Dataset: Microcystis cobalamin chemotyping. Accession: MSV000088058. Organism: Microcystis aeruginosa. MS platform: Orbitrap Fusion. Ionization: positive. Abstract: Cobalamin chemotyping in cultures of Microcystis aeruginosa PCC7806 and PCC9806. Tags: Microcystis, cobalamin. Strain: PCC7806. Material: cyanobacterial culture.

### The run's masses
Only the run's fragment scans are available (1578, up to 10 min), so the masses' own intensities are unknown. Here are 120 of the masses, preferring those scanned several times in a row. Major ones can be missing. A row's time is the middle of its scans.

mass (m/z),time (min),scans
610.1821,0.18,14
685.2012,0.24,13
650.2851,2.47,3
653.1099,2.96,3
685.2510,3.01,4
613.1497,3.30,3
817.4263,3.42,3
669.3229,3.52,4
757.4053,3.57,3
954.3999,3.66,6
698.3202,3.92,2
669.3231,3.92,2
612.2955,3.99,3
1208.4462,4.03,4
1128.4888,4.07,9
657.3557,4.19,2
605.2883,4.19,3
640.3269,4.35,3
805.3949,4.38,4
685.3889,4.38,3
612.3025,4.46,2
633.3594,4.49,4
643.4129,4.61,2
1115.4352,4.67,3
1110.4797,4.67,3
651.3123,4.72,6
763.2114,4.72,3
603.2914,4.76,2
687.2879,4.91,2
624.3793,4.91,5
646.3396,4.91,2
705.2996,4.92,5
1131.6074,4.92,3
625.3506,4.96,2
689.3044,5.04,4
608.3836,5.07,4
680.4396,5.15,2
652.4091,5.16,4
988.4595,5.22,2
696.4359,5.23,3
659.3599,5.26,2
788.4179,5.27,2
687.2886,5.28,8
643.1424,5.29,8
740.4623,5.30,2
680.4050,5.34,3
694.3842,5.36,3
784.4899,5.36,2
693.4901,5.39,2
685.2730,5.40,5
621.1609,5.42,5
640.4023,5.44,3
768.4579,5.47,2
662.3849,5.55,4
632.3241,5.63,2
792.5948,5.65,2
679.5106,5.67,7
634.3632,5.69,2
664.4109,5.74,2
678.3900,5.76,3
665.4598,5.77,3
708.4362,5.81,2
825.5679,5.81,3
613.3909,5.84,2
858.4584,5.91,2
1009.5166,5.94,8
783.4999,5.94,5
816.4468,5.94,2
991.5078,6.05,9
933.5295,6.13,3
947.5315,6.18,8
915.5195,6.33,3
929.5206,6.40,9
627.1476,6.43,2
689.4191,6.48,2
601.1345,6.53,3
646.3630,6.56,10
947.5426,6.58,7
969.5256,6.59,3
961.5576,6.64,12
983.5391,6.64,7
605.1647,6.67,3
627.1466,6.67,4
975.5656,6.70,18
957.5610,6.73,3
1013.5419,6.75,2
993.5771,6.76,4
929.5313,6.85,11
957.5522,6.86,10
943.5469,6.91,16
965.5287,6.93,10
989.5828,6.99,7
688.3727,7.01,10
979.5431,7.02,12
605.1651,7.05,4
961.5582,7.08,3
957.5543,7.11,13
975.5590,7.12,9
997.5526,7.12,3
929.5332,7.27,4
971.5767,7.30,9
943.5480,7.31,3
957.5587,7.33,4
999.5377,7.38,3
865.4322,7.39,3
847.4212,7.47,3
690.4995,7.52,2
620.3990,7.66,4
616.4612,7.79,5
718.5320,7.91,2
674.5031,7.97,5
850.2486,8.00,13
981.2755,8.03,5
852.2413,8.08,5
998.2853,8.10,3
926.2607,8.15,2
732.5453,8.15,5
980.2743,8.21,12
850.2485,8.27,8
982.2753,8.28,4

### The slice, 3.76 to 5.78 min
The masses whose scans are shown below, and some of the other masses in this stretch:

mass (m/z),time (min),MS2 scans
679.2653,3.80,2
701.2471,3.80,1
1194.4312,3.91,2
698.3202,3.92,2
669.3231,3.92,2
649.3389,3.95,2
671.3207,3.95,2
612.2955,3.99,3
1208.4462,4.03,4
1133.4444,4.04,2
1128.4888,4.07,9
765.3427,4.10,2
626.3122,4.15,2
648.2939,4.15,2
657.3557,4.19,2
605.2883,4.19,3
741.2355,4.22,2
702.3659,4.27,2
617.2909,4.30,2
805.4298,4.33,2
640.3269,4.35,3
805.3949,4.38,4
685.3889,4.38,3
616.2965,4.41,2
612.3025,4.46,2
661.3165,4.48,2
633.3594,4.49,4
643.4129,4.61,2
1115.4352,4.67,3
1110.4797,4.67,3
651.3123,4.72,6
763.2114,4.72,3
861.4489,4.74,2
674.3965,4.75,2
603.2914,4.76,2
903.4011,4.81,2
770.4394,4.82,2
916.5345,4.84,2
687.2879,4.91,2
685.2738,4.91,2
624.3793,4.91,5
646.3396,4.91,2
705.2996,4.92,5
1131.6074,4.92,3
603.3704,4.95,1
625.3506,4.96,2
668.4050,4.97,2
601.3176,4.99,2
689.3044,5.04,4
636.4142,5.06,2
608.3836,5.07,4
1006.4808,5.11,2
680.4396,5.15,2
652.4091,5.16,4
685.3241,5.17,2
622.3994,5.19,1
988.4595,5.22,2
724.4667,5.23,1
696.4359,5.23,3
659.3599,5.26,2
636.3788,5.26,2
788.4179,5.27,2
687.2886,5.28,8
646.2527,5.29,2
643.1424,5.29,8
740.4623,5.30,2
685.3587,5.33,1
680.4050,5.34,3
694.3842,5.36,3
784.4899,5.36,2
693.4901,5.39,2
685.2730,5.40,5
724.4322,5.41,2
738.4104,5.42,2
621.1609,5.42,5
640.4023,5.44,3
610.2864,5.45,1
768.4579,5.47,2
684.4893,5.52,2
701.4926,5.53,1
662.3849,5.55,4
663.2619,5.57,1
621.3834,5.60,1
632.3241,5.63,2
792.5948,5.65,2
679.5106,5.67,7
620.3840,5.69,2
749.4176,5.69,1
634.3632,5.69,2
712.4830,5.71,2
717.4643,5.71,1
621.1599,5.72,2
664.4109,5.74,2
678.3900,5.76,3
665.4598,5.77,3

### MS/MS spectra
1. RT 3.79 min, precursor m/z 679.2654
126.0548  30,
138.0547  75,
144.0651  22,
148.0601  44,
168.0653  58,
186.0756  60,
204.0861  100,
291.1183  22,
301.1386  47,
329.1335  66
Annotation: [M+H]+ of C27H42N4O16; a weak lead is (NAG)(anNAM)-Ae, CC(=O)NC1C(OC2C3COC(O3)C(NC(C)=O)C2OC(C)C(=O)NC(C)C(=O)NC(CCC(=O)O)C(=O)O)OC(CO)C(O)C1O or something close to it.
Peak formulas, by exact mass: 126.0548: C6H8NO2+ | 138.0547: C7H8NO2+ | 144.0651: C6H10NO3+ | 148.0601: C5H10NO4+ | 168.0653: C8H10NO3+ | 186.0756: C8H12NO4+ | 204.0861: C8H14NO5+ | 291.1183: C11H19N2O7+ | 301.1386: C13H21N2O6+

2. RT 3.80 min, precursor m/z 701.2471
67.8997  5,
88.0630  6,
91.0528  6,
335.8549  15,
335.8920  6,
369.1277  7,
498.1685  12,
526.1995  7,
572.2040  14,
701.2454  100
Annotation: Comes out with scan 1, and together they fit one molecule, C27H42N4O16, as [M+H]+ there and [M+Na]+ here. That would make the ion C27H42N4NaO16+.
Peak formulas, by exact mass: 369.1277: C14H22N2NaO8+ | 498.1685: C19H29N3NaO11+ | 526.1995: C21H33N3NaO11+ (loss of C6H9NO5) | 701.2454: C27H42N4NaO16+ precursor

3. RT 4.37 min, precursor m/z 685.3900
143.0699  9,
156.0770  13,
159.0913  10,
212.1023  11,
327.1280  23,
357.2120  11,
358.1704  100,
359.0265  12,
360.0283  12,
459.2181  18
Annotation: Likely siloxane background ion. This scan alone may not settle the call.

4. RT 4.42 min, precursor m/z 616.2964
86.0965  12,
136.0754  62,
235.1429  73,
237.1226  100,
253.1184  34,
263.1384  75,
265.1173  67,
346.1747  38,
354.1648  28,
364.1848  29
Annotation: C30H42N5O9+; most likely C30H41N5O9 as [M+H]+. No structure assigned.
Structure candidates for C30H41N5O9 [M+H]+, most likely first: CC(NC(=O)C(Cc1ccc(O)cc1)NC(=O)C(NC(=O)C(NC(=O)C(N)Cc1ccc(O)cc1)C(C)C)C(C)O)C(=O)O (in silico) (15%) | not listed (85%)
Peak formulas, by exact mass: 86.0965: C5H12N+ | 136.0754: C8H10NO+ | 235.1429: C11H17N5O+• | 237.1226: C12H17N2O3+ | 253.1184: C12H17N2O4+ | 263.1384: C14H19N2O3+ | 265.1173: C11H15N5O3+•

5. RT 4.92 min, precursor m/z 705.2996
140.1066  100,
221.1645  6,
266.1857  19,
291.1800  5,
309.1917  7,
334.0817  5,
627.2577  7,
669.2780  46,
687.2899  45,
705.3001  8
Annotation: Ion formula probably C33H46ClN6O9+. Another ion of the same compound would help confirm this.
Peak formulas, by exact mass: 140.1066: C8H14NO+ | 221.1645: C13H21N2O+ | 266.1857: C14H24N3O2+ | 291.1800: C14H27O6+ | 627.2577: C32H40ClN4O7+ (loss of CH6N2O2) | 687.2899: C33H44ClN6O8+ (loss of H2O) | 705.3001: C33H46ClN6O9+ precursor

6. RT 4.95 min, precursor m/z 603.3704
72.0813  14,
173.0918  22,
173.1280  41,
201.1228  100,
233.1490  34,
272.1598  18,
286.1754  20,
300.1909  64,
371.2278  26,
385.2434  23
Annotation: Ion formula probably C27H51N6O9+.
Structure candidates for C27H50N6O9 [M+H]+, most likely first: CCC(C)C(NC(=O)C(N)CO)C(=O)NC(C)C(=O)NC(C(=O)NC(C(=O)NC(C(=O)O)C(C)O)C(C)CC)C(C)C (in silico) (8%) | CCC(C)C(NC(=O)C(NC(=O)C(CC(C)C)NC(=O)C(N)CO)C(C)O)C(=O)NCC(=O)NC(CC(C)C)C(=O)O (3%) | not listed (89%)
Peak formulas, by exact mass: 72.0813: C4H10N+ | 173.0918: C7H13N2O3+ | 173.1280: C8H17N2O2+ | 201.1228: C9H17N2O3+ | 233.1490: C10H21N2O4+ | 272.1598: C12H22N3O4+ | 286.1754: C13H24N3O4+ | 300.1909: C12H24N6O3+• | 371.2278: C16H35O9+ | 385.2434: C17H37O9+

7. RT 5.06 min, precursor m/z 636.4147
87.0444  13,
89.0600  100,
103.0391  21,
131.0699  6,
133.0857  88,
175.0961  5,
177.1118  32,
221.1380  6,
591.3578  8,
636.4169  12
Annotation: C28H62NO14+; most likely C28H58O14 as [M+NH4]+. No structure assigned. Class: Organooxygen compounds.
Structure candidates for C28H58O14 [M+NH4]+, most likely first: CCOCCOCCOCCOCCOCCOCCOCCOCCOCCOCCOCCOCCOCCO (19%) | OCCOCCOCCOCCOCCOCCOCCCCOCCOCCOCCOCCOCCOCCO (in silico) (13%) | not listed (68%)
Peak formulas, by exact mass: 87.0444: C4H7O2+ | 89.0600: C4H9O2+ | 103.0391: C4H7O3+ | 131.0699: C6H11O3+ | 133.0857: C6H13O3+ | 175.0961: C8H15O4+ | 177.1118: C8H17O4+ | 221.1380: C10H21O5+ | 591.3578: C26H55O14+ (loss of C2H7N) | 636.4169: C28H62NO14+ precursor

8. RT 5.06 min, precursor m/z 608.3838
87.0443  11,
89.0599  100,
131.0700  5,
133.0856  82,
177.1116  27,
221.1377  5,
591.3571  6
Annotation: HO-PEG13-OH, OCCOCCOCCOCCOCCOCCOCCOCCOCCOCCOCCOCCOCCO; C26H54O14, [M+NH4]+. No standard was run.
Structure candidates for C26H54O14 [M+NH4]+, most likely first: HO-PEG13-OH, OCCOCCOCCOCCOCCOCCOCCOCCOCCOCCOCCOCCOCCO (97%) | not listed (3%)
Peak formulas, by exact mass: 87.0443: C4H7O2+ | 89.0599: C4H9O2+ (*CCOCCO) | 131.0700: C6H11O3+ | 133.0856: C6H13O3+ (*CCOCCOCCO) | 177.1116: C8H17O4+ (*CCOCCOCCOCCO) | 221.1377: C10H21O5+ (*CCOCCOCCOCCOCCO) | 591.3571: C26H55O14+ (loss of NH3)

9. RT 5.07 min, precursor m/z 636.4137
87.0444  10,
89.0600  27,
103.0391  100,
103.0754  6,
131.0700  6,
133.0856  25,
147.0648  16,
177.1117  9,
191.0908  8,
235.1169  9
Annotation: C28H62NO14+; most likely C28H58O14 as [M+NH4]+. No structure assigned. Class: Organooxygen compounds. This scan alone may not settle the call.
Structure candidates for C28H58O14 [M+NH4]+, most likely first: CCOCCOCCOCCOCCOCCOCCOCCOCCOCCOCCOCCOCCOCCO (16%) | OCCOCCOCCOCCOCCOCCOCCCCOCCOCCOCCOCCOCCOCCO (in silico) (11%) | not listed (73%)
Peak formulas, by exact mass: 87.0444: C4H7O2+ | 89.0600: C4H9O2+ | 103.0391: C4H7O3+ | 103.0754: C5H11O2+ | 131.0700: C6H11O3+ | 133.0856: C6H13O3+ | 147.0648: C6H11O4+ | 177.1117: C8H17O4+ | 191.0908: C8H15O5+ | 235.1169: C10H19O6+

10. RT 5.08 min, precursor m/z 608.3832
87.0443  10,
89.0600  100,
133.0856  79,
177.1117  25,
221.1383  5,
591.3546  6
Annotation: HO-PEG13-OH, OCCOCCOCCOCCOCCOCCOCCOCCOCCOCCOCCOCCOCCO; C26H54O14, [M+NH4]+. No standard was run.
Structure candidates for C26H54O14 [M+NH4]+, most likely first: HO-PEG13-OH, OCCOCCOCCOCCOCCOCCOCCOCCOCCOCCOCCOCCOCCO (97%) | not listed (3%)
Peak formulas, by exact mass: 87.0443: C4H7O2+ | 89.0600: C4H9O2+ (*CCOCCO) | 133.0856: C6H13O3+ (*CCOCCOCCO) | 177.1117: C8H17O4+ (*CCOCCOCCOCCO) | 221.1383: C10H21O5+ (*CCOCCOCCOCCOCCO)

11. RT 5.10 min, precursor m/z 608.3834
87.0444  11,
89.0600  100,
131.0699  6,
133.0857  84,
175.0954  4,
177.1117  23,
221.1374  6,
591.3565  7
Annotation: HO-PEG13-OH, OCCOCCOCCOCCOCCOCCOCCOCCOCCOCCOCCOCCOCCO; C26H54O14, [M+NH4]+. No standard was run.
Structure candidates for C26H54O14 [M+NH4]+, most likely first: HO-PEG13-OH, OCCOCCOCCOCCOCCOCCOCCOCCOCCOCCOCCOCCOCCO (97%) | not listed (3%)
Peak formulas, by exact mass: 87.0444: C4H7O2+ | 89.0600: C4H9O2+ (*CCOCCO) | 131.0699: C6H11O3+ | 133.0857: C6H13O3+ (*CCOCCOCCO) | 177.1117: C8H17O4+ (*CCOCCOCCOCCO)

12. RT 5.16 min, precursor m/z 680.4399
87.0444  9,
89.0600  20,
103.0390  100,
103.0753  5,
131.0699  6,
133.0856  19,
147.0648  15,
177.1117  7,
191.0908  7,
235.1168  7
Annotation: C30H66NO15+; most likely C30H62O15 as [M+NH4]+. No structure assigned.
Peak formulas, by exact mass: 87.0444: C4H7O2+ | 89.0600: C4H9O2+ | 103.0390: C4H7O3+ | 103.0753: C5H11O2+ | 131.0699: C6H11O3+ | 133.0856: C6H13O3+ | 147.0648: C6H11O4+ | 177.1117: C8H17O4+ | 191.0908: C8H15O5+ | 235.1168: C10H19O6+

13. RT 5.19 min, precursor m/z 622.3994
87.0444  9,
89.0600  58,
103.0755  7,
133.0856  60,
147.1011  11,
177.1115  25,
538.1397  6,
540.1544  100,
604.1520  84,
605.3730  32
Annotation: Ion formula probably C27H60NO14+.
Structure candidates for C27H56O14 [M+NH4]+, most likely first: COCCOCCOCCOCCOCCOCCOCCOCCOCCOCCOCCOCCOCCO (48%) | not listed (52%)
Peak formulas, by exact mass: 87.0444: C4H7O2+ | 89.0600: C4H9O2+ | 103.0755: C5H11O2+ | 133.0856: C6H13O3+ | 147.1011: C7H15O3+ | 177.1115: C8H17O4+ | 605.3730: C27H57O14+ (loss of NH3)

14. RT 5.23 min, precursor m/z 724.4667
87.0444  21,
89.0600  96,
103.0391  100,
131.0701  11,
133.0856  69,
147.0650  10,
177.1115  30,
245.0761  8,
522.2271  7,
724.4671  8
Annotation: Ion formula probably C32H70NO16+.
Peak formulas, by exact mass: 87.0444: C4H7O2+ | 89.0600: C4H9O2+ | 103.0391: C4H7O3+ | 131.0701: C6H11O3+ | 133.0856: C6H13O3+ | 147.0650: C6H11O4+ | 177.1115: C8H17O4+ | 724.4671: C32H70NO16+ precursor

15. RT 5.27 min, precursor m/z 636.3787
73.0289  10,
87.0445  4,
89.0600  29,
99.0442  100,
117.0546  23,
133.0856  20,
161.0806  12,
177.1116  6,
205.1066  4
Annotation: C27H58NO15+; most likely C27H54O15 as [M+NH4]+. No structure assigned.
Peak formulas, by exact mass: 73.0289: C3H5O2+ | 87.0445: C4H7O2+ | 89.0600: C4H9O2+ | 99.0442: C5H7O2+ | 117.0546: C5H9O3+ | 133.0856: C6H13O3+ | 161.0806: C7H13O4+ | 177.1116: C8H17O4+ | 205.1066: C9H17O5+

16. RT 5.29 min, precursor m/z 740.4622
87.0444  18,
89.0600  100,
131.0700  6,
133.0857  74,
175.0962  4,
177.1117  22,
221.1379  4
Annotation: Likely HO-PEG16-OH, OCCOCCOCCOCCOCCOCCOCCOCCOCCOCCOCCOCCOCCOCCOCCOCCO (C32H66O17, [M+NH4]+). Class: Organooxygen compounds.
Structure candidates for C32H66O17 [M+NH4]+, most likely first: HO-PEG16-OH, OCCOCCOCCOCCOCCOCCOCCOCCOCCOCCOCCOCCOCCOCCOCCOCCO (84%) | not listed (16%)
Peak formulas, by exact mass: 87.0444: C4H7O2+ | 89.0600: C4H9O2+ (*CCOCCO) | 131.0700: C6H11O3+ | 133.0857: C6H13O3+ (*CCOCCOCCO) | 175.0962: C8H15O4+ | 177.1117: C8H17O4+ (*CCOCCOCCOCCO) | 221.1379: C10H21O5+ (*CCOCCOCCOCCOCCO)

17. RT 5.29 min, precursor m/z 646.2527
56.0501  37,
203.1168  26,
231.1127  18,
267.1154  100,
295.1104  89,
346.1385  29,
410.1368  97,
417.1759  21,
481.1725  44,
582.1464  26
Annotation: C30H40N5O9S+; most likely C30H39N5O9S as [M+H]+. No structure assigned.
Structure candidates for C30H39N5O9S [M+H]+, most likely first: CC(NC(=O)C(CC(=O)O)NC(=O)C(Cc1ccccc1)NC(=O)C(N)CCS(C)=O)C(=O)NC(Cc1ccccc1)C(=O)O (in silico) (13%) | CC(N)C(=O)NC(CC(=O)O)C(=O)NC(Cc1ccccc1)C(=O)NC(CCS(C)=O)C(=O)NC(Cc1ccccc1)C(=O)O (in silico) (3%) | not listed (84%)
Peak formulas, by exact mass: 56.0501: C3H6N+ | 203.1168: C10H13N5+• | 231.1127: C13H15N2O2+ | 267.1154: C13H19N2O2S+ | 346.1385: C9H24N5O7S+ | 410.1368: C23H22O7+• | 481.1725: C24H25N4O7+ (loss of C6H15NO2S)

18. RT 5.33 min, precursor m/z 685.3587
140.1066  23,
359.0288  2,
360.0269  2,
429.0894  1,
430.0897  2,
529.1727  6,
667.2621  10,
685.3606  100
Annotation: Ion formula probably C29H58NaO16+. Another ion of the same compound would help confirm this.

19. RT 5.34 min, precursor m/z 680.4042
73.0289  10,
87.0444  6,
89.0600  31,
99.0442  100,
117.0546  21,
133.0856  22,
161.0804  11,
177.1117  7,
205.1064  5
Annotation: C29H62NO16+; most likely C29H58O16 as [M+NH4]+. No structure assigned.
Structure candidates for C29H58O16 [M+NH4]+, most likely first: O=C(O)CCOCCOCCOCCOCCOCCOCCOCCOCCOCCOCCOCCOCCOCCO (23%) | O=C(CCOCCOCCOCCOCCOCCOCCOCCO)OCCOCCOCCOCCOCCOCCO (in silico) (4%) | COC(=O)COCCOCCOCCOCCOCCOCCOCCOCCOCCOCCOCCOCCOCCO (4%) | O=C(CCOCCOCCOCCOCCOCCOCCOCCOCCOCCOCCOCCOCCO)OCCO (in silico) (3%) | not listed (66%)
Peak formulas, by exact mass: 73.0289: C3H5O2+ | 87.0444: C4H7O2+ | 89.0600: C4H9O2+ | 99.0442: C5H7O2+ | 117.0546: C5H9O3+ | 133.0856: C6H13O3+ | 161.0804: C7H13O4+ | 177.1117: C8H17O4+ | 205.1064: C9H17O5+

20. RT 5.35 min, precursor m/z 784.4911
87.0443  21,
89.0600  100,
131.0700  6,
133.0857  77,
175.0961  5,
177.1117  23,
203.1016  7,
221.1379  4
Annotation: Likely HO-PEG17-OH, OCCOCCOCCOCCOCCOCCOCCOCCOCCOCCOCCOCCOCCOCCOCCOCCOCCO (C34H70O18, [M+NH4]+). Class: Organooxygen compounds.
Structure candidates for C34H70O18 [M+NH4]+, most likely first: HO-PEG17-OH, OCCOCCOCCOCCOCCOCCOCCOCCOCCOCCOCCOCCOCCOCCOCCOCCOCCO (87%) | not listed (13%)
Peak formulas, by exact mass: 87.0443: C4H7O2+ | 89.0600: C4H9O2+ (*CCOCCO) | 131.0700: C6H11O3+ | 133.0857: C6H13O3+ (*CCOCCOCCO) | 175.0961: C8H15O4+ | 177.1117: C8H17O4+ (*CCOCCOCCOCCO) | 221.1379: C10H21O5+ (*CCOCCOCCOCCOCCO)

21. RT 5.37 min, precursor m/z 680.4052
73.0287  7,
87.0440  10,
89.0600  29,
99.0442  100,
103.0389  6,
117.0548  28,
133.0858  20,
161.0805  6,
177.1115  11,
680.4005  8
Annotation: C29H62NO16+; most likely C29H58O16 as [M+NH4]+. No structure assigned.
Structure candidates for C29H58O16 [M+NH4]+, most likely first: O=C(O)CCOCCOCCOCCOCCOCCOCCOCCOCCOCCOCCOCCOCCOCCO (23%) | O=C(CCOCCOCCOCCOCCOCCOCCOCCO)OCCOCCOCCOCCOCCOCCO (in silico) (4%) | COC(=O)COCCOCCOCCOCCOCCOCCOCCOCCOCCOCCOCCOCCOCCO (4%) | O=C(CCOCCOCCOCCOCCOCCOCCOCCOCCOCCOCCOCCOCCO)OCCO (in silico) (3%) | not listed (66%)
Peak formulas, by exact mass: 73.0287: C3H5O2+ | 87.0440: C4H7O2+ | 89.0600: C4H9O2+ | 99.0442: C5H7O2+ | 103.0389: C4H7O3+ | 117.0548: C5H9O3+ | 133.0858: C6H13O3+ | 161.0805: C7H13O4+ | 177.1115: C8H17O4+ | 680.4005: C29H62NO16+ precursor

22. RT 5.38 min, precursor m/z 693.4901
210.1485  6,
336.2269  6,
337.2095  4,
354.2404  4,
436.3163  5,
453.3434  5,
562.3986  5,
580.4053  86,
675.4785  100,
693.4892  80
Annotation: Ion formula probably C36H65N6O7+.

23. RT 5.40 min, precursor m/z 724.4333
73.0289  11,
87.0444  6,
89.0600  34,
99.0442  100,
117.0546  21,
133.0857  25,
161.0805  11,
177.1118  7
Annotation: C31H66NO17+; most likely C31H62O17 as [M+NH4]+. No structure assigned.
Structure candidates for C31H62O17 [M+NH4]+, most likely first: O=C(O)CCOCCOCCOCCOCCOCCOCCOCCOCCOCCOCCOCCOCCOCCOCCO (12%) | O=C(CCOCCOCCOCCOCCOCCOCCOCCO)OCCOCCOCCOCCOCCOCCOCCO (in silico) (3%) | not listed (85%)
Peak formulas, by exact mass: 73.0289: C3H5O2+ | 87.0444: C4H7O2+ | 89.0600: C4H9O2+ | 99.0442: C5H7O2+ | 117.0546: C5H9O3+ | 133.0857: C6H13O3+ | 161.0805: C7H13O4+ | 177.1118: C8H17O4+

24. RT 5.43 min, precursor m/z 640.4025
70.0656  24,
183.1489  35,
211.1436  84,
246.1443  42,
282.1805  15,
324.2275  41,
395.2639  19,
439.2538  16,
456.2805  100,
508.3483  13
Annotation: C30H54N7O8+; most likely C30H53N7O8 as [M+H]+. No structure assigned.
Peak formulas, by exact mass: 70.0656: C4H8N+ | 183.1489: C10H19N2O+ | 211.1436: C11H19N2O2+ | 246.1443: C10H20N3O4+ | 282.1805: C14H24N3O3+ | 324.2275: C17H30N3O3+ | 395.2639: C19H39O8+ | 439.2538: C19H33N7O5+• | 456.2805: C21H38N5O6+ (loss of C9H16N2O2) | 508.3483: C26H46N5O5+ (loss of C4H8N2O3)

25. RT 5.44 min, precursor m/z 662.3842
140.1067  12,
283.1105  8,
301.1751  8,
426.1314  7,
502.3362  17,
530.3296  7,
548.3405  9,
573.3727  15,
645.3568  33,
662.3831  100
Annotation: C30H53N7NaO8+; most likely C30H53N7O8 as [M+Na]+. No structure assigned. Another ion of the same compound would help confirm this.
Peak formulas, by exact mass: 140.1067: C8H14NO+ | 283.1105: C19H13N3+• | 530.3296: C23H44N7O7+ (loss of C7H9NaO) | 573.3727: C28H50N6NaO5+ (loss of C2H3NO3) | 645.3568: C30H50N6NaO8+ (loss of NH3) | 662.3831: C30H53N7NaO8+ precursor

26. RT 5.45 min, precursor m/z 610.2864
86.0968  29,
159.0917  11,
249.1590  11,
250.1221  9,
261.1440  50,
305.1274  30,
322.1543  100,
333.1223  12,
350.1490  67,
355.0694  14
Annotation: Ion formula probably C31H40N5O8+.
Peak formulas, by exact mass: 86.0968: C5H12N+ | 159.0917: C10H11N2+ | 249.1590: C14H21N2O2+ | 250.1221: C17H16NO+ | 261.1440: C11H21N2O5+ | 305.1274: C17H15N5O+• | 322.1543: C19H20N3O2+ | 333.1223: C18H15N5O2+• | 350.1490: C20H20N3O3+ | 355.0694: C18H13NO7+•

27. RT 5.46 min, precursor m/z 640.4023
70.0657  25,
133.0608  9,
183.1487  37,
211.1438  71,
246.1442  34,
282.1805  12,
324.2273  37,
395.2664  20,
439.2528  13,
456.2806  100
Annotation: C30H54N7O8+; most likely C30H53N7O8 as [M+H]+. No structure assigned.
Peak formulas, by exact mass: 70.0657: C4H8N+ | 133.0608: C4H9N2O3+ | 183.1487: C10H19N2O+ | 211.1438: C11H19N2O2+ | 246.1442: C10H20N3O4+ | 282.1805: C14H24N3O3+ | 395.2664: C20H35N4O4+ | 439.2528: C19H33N7O5+• | 456.2806: C21H38N5O6+ (loss of C9H16N2O2)

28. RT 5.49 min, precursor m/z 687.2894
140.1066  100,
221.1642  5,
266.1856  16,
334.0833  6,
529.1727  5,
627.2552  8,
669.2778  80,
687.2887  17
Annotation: C33H44ClN6O8+; most likely C33H43ClN6O8 as [M+H]+. No structure assigned.
Structure candidates for C33H43ClN6O8 [M+H]+, most likely first: N=C(N)N1CCCC(NC(=O)C2CC3CCC(O)CC3N2C(=O)C(Cc2ccc(O)cc2)NC(=O)C(O)Cc2ccc(O)c(Cl)c2)C1O (48%) | NC(N)=NCCCC(C=O)NC(=O)C1CC2CCC(O)CC2N1C(=O)C(Cc1ccc(O)cc1)NC(=O)C(O)Cc1ccc(O)c(Cl)c1 (24%) | not listed (28%)
Peak formulas, by exact mass: 140.1066: C8H14NO+ | 221.1642: C13H21N2O+ | 266.1856: C14H24N3O2+ | 687.2887: C33H44ClN6O8+ precursor

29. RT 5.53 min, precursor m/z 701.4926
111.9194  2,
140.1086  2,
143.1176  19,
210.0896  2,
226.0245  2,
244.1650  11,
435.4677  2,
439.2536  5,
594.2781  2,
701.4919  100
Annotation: [M+Na]+ of C36H66N6O6; best candidate, uncertain: O=C1CCCCCNC(=O)CCCCCNC(=O)CCCCCNC(=O)CCCCCNC(=O)CCCCCNC(=O)CCCCCN1. Another ion of the same compound would help confirm this.
Peak formulas, by exact mass: 143.1176: C7H15N2O+ | 210.0896: C12H13NNaO+ | 244.1650: C11H22N3O3+ | 435.4677: C29H59N2+ | 439.2536: C19H36N4NaO6+ | 701.4919: C36H66N6NaO6+ precursor

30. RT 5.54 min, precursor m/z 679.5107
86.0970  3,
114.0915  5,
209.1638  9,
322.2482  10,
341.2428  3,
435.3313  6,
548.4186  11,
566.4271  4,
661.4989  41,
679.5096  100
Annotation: Ion formula probably C36H67N6O6+.
Peak formulas, by exact mass: 86.0970: C5H12N+ | 114.0915: C6H12NO+ | 209.1638: C10H19N5+• | 322.2482: C18H32N3O2+ | 341.2428: C18H33N2O4+ | 566.4271: C30H56N5O5+ (loss of C6H11NO) | 679.5096: C36H67N6O6+ precursor

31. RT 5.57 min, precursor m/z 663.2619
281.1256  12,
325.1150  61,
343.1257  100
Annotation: Ion formula probably C32H40N4NaO10+.
Peak formulas, by exact mass: 281.1256: C15H18N2NaO2+ | 325.1150: C13H17N4O6+

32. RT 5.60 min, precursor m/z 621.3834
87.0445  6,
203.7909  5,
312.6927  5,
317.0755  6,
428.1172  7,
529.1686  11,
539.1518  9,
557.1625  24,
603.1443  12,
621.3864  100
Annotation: Ion formula probably C27H58NO14+. What was isolated is the M+1 isotope of that ion.

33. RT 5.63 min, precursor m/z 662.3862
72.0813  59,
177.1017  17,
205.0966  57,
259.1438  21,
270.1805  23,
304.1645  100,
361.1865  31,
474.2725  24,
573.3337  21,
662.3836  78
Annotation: Ion formula probably C32H52N7O8+.
Peak formulas, by exact mass: 72.0813: C4H10N+ | 177.1017: C10H13N2O+ | 205.0966: C11H13N2O2+ | 259.1438: C15H19N2O2+ | 270.1805: C13H24N3O3+ | 304.1645: C14H20N6O2+• | 662.3836: C32H52N7O8+ precursor

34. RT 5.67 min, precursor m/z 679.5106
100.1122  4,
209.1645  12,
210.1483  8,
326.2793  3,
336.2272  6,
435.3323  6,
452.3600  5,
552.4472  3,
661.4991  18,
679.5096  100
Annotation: Ion formula probably C36H67N6O6+.
Peak formulas, by exact mass: 100.1122: C6H14N+ | 209.1645: C12H21N2O+ | 210.1483: C12H20NO2+ | 336.2272: C16H28N6O2+• | 435.3323: C24H43N4O3+ | 452.3600: C24H46N5O3+ | 552.4472: C30H58N5O4+ (loss of C6H9NO2) | 679.5096: C36H67N6O6+ precursor

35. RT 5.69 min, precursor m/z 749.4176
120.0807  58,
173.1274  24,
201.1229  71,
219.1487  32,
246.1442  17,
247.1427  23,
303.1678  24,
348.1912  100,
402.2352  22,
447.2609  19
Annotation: C35H57N8O10+; most likely C35H56N8O10 as [M+H]+. No structure assigned.
Peak formulas, by exact mass: 120.0807: C8H10N+ | 201.1229: C9H17N2O3+ | 219.1487: C13H19N2O+ | 246.1442: C10H20N3O4+ | 247.1427: C12H17N5O+• | 303.1678: C13H19N8O+ | 348.1912: C18H26N3O4+ | 402.2352: C17H32N5O6+ | 447.2609: C23H35N4O5+

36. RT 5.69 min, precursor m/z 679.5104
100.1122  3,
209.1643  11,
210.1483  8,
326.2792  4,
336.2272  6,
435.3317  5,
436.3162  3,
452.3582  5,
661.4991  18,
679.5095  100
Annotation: Ion formula probably C36H67N6O6+.
Peak formulas, by exact mass: 100.1122: C6H14N+ | 209.1643: C12H21N2O+ | 210.1483: C12H20NO2+ | 336.2272: C16H28N6O2+• | 679.5095: C36H67N6O6+ precursor

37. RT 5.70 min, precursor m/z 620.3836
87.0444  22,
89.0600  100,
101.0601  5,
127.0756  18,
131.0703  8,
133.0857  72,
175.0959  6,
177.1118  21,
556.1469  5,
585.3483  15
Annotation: C27H58NO14+; most likely C27H54O14 as [M+NH4]+. No structure assigned.
Structure candidates for C27H54O14 [M+NH4]+, most likely first: CCOC(=O)CCOCCOCCOCCOCCOCCOCCOCCOCCOCCOCCOCCO (30%) | OCCOCCOCCOCCOCCOCCOCCOCCOCCOCCOCCOCCOCC1CO1 (13%) | COCCOCCOCCOCCOCCOCCOCCOCCOCCOCCOCCOCCC(=O)OC (7%) | not listed (50%)
Peak formulas, by exact mass: 87.0444: C4H7O2+ | 89.0600: C4H9O2+ | 101.0601: C5H9O2+ | 127.0756: C7H11O2+ | 131.0703: C6H11O3+ | 133.0857: C6H13O3+ | 175.0959: C8H15O4+ | 177.1118: C8H17O4+ | 585.3483: C27H53O13+ (loss of H2O + NH3)

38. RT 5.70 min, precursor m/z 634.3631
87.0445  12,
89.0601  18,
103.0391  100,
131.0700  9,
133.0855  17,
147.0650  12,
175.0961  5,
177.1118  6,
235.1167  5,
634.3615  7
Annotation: C27H56NO15+; most likely C27H52O15 as [M+NH4]+. No structure assigned.
Structure candidates for C27H52O15 [M+NH4]+, most likely first: CCOC(=O)CCOCCOCCOCCOCCOCCOCCOCCOCCOCCOCCOCC(=O)O (15%) | COC(=O)CCOCCOCCOCCOCCOCCOCCOCCOCCOCCOCCOCC(=O)OC (6%) | not listed (79%)
Peak formulas, by exact mass: 87.0445: C4H7O2+ | 89.0601: C4H9O2+ | 103.0391: C4H7O3+ | 131.0700: C6H11O3+ | 133.0855: C6H13O3+ | 147.0650: C6H11O4+ | 175.0961: C8H15O4+ | 177.1118: C8H17O4+ | 634.3615: C27H56NO15+ precursor

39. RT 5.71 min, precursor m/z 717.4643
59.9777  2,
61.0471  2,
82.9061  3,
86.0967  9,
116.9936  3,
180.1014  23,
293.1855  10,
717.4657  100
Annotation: [M+K]+ of C36H66N6O6; best candidate, uncertain: O=C1CCCCC(=O)NCCCCCCNC(=O)CCCCC(=O)NCCCCCCNC(=O)CCCCC(=O)NCCCCCCN1. Another ion of the same compound would help confirm this.
Peak formulas, by exact mass: 86.0967: C5H12N+ | 116.9936: C2HN2O4+ | 180.1014: C10H14NO2+ | 717.4657: C36H66KN6O6+ precursor

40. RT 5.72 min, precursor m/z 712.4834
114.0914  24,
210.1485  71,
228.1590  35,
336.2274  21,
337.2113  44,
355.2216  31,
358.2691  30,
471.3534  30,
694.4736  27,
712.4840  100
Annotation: C36H66N5O9+; most likely C36H65N5O9 as [M+H]+. No structure assigned.
Structure candidates for C36H65N5O9 [M+H]+, most likely first: O=C(O)CCCCCNC(=O)CCCCCNC(=O)CCCCCNC(=O)CCCCCNC(=O)CCCCCNC(=O)CCCCC(=O)O (44%) | not listed (56%)
Peak formulas, by exact mass: 114.0914: C6H12NO+ | 210.1485: C12H20NO2+ | 228.1590: C12H22NO3+ | 336.2274: C18H30N3O3+ | 337.2113: C16H27N5O3+• | 355.2216: C16H29N5O4+• | 358.2691: C18H36N3O4+ | 471.3534: C24H47N4O5+ | 694.4736: C36H64N5O8+ (loss of H2O) | 712.4840: C36H66N5O9+ precursor

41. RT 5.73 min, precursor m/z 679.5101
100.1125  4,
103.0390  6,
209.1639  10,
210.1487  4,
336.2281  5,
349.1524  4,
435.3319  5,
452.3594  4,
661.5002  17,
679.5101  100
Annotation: Appears at about the same time as scan 39, and together they fit one molecule, C36H66N6O6, as [M+K]+ there and [M+H]+ here. [M+H]+ of C36H66N6O6; best candidate, uncertain: O=C1CCCCC(=O)NCCCCCCNC(=O)CCCCC(=O)NCCCCCCNC(=O)CCCCC(=O)NCCCCCCN1. This scan alone may not settle the call.
Structure candidates for C36H66N6O6 [M+H]+, most likely first: O=C1CCCCC(=O)NCCCCCCNC(=O)CCCCC(=O)NCCCCCCNC(=O)CCCCC(=O)NCCCCCCN1 (54%) | not listed (46%)
Peak formulas, by exact mass: 100.1125: C6H14N+ | 103.0390: C4H7O3+ | 209.1639: C10H19N5+• | 210.1487: C12H20NO2+ | 336.2281: C18H30N3O3+ | 349.1524: C18H23NO6+• | 435.3319: C24H43N4O3+ | 452.3594: C24H46N5O3+ | 661.5002: C36H65N6O5+ (loss of H2O) | 679.5101: C36H67N6O6+ precursor

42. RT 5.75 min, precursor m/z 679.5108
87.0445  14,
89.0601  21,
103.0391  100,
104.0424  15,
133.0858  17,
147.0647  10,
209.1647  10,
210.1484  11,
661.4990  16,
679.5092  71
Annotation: Appears at about the same time as scan 39, and together they fit one molecule, C36H66N6O6, as [M+K]+ there and [M+H]+ here. [M+H]+ of C36H66N6O6; best candidate, uncertain: O=C1CCCCC(=O)NCCCCCCNC(=O)CCCCC(=O)NCCCCCCNC(=O)CCCCC(=O)NCCCCCCN1. This scan alone may not settle the call.
Structure candidates for C36H66N6O6 [M+H]+, most likely first: O=C1CCCCC(=O)NCCCCCCNC(=O)CCCCC(=O)NCCCCCCNC(=O)CCCCC(=O)NCCCCCCN1 (54%) | not listed (46%)
Peak formulas, by exact mass: 87.0445: C4H7O2+ | 103.0391: C4H7O3+ | 147.0647: C6H11O4+ | 209.1647: C12H21N2O+ | 210.1484: C12H20NO2+ | 679.5092: C36H67N6O6+ precursor

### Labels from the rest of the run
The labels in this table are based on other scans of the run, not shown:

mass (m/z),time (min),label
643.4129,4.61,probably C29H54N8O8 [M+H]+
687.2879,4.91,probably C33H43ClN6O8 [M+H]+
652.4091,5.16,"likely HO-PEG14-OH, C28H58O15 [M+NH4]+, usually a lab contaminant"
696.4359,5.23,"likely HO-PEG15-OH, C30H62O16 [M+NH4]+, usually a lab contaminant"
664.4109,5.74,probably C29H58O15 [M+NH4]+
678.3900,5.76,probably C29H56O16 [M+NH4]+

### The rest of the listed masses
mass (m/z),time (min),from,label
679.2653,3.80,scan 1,"tentatively (NAG)(anNAM)-Ae or an isomer, C27H42N4O16 [M+H]+"
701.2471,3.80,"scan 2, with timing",probably [M+Na]+ of the molecule that gives 679.2653 (tentatively (NAG)(anNAM)-Ae or an isomer)
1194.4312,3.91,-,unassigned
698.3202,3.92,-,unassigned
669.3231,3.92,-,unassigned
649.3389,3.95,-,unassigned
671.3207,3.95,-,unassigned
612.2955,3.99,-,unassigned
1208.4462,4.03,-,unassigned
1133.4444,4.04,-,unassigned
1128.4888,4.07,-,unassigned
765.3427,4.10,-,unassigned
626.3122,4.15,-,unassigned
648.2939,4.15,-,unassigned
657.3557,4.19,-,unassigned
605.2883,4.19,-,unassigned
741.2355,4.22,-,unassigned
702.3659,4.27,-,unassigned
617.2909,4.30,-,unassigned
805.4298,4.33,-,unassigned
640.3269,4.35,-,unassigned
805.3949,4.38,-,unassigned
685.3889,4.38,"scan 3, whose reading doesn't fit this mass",unassigned
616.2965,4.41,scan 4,probably C30H41N5O9 [M+H]+
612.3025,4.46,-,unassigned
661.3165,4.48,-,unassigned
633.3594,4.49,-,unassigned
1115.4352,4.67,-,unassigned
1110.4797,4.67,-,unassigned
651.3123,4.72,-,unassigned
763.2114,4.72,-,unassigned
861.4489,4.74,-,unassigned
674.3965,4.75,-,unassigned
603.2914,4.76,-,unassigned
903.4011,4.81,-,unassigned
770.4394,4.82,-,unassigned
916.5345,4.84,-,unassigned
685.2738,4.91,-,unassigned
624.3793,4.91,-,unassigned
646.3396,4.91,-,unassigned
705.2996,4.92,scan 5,tentatively C33H46ClN6O9+
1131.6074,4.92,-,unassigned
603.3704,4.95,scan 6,tentatively C27H51N6O9+
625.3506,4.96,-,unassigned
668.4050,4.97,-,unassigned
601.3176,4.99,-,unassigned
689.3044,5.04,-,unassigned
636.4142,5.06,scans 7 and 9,probably C28H58O14 [M+NH4]+
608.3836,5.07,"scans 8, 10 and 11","HO-PEG13-OH, C26H54O14 [M+NH4]+, usually a lab contaminant"
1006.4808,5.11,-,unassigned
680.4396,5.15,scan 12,probably C30H62O15 [M+NH4]+
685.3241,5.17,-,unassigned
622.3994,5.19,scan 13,tentatively C27H60NO14+
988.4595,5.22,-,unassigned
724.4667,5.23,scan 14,tentatively C32H70NO16+
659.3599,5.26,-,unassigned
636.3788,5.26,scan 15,"probably C27H54O15 [M+NH4]+, in a PEG-type series, so probably a contaminant"
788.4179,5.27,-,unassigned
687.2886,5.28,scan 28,probably C33H43ClN6O8 [M+H]+
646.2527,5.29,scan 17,probably C30H39N5O9S [M+H]+
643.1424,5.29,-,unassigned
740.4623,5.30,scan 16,"likely HO-PEG16-OH, C32H66O17 [M+NH4]+, usually a lab contaminant"
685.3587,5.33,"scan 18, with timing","probably [M+Na]+ of the molecule that gives 680.4050 (C29H58O16), in a PEG-type series, so probably a contaminant"
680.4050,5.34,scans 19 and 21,"probably C29H58O16 [M+NH4]+, in a PEG-type series, so probably a contaminant"
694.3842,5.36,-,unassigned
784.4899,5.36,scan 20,"likely HO-PEG17-OH, C34H70O18 [M+NH4]+, usually a lab contaminant"
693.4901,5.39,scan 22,tentatively C36H65N6O7+
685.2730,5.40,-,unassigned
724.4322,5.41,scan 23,"probably C31H62O17 [M+NH4]+, in a PEG-type series, so probably a contaminant"
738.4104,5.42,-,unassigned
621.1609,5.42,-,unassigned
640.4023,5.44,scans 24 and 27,probably C30H53N7O8 [M+H]+
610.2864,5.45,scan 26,tentatively C31H40N5O8+
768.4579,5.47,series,"likely a PEG-type polymer or detergent, in a series with steps of C2H4O"
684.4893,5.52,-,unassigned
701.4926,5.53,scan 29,"tentatively O=C1CCCCCNC(=O)CCCCCNC(=O)CCCCCNC(=O)CCCCCNC(=O)CCCCCNC(=O)CCCCCN1, C36H66N6O6 [M+Na]+, usually a lab contaminant"
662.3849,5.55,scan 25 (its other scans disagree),probably C30H53N7O8 [M+Na]+
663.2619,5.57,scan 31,tentatively C32H40N4NaO10+
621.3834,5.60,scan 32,perhaps an isotope peak of C27H58NO14+
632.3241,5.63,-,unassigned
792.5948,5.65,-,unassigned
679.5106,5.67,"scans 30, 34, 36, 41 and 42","tentatively O=C1CCCCC(=O)NCCCCCCNC(=O)CCCCC(=O)NCCCCCCNC(=O)CCCCC(=O)NCCCCCCN1, C36H66N6O6 [M+H]+, usually a lab contaminant"
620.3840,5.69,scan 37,probably C27H54O14 [M+NH4]+
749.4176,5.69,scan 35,probably C35H56N8O10 [M+H]+
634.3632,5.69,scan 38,probably C27H52O15 [M+NH4]+
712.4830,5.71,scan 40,probably C36H65N5O9 [M+H]+
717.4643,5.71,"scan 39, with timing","probably [M+K]+ of the molecule that gives 679.5106 (C36H66N6O6), usually a lab contaminant"
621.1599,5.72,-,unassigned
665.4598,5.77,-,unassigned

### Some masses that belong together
- At 3.80 min, 2 masses probably come from one molecule, tentatively (NAG)(anNAM)-Ae or an isomer (C27H42N4O16): 679.2653 [M+H]+ and 701.2471 [M+Na]+.
- At 5.34 min, 2 masses probably come from one molecule, C29H58O16, in a PEG-type series, so probably a contaminant: 680.4050 [M+NH4]+ and 685.3587 [M+Na]+.
- At 5.67 min, 2 masses probably come from one molecule, tentatively O=C1CCCCC(=O)NCCCCCCNC(=O)CCCCC(=O)NCCCCCCNC(=O)CCCCC(=O)NCCCCCCN1 (C36H66N6O6), usually a lab contaminant: 679.5106 [M+H]+ and 717.4643 [M+K]+.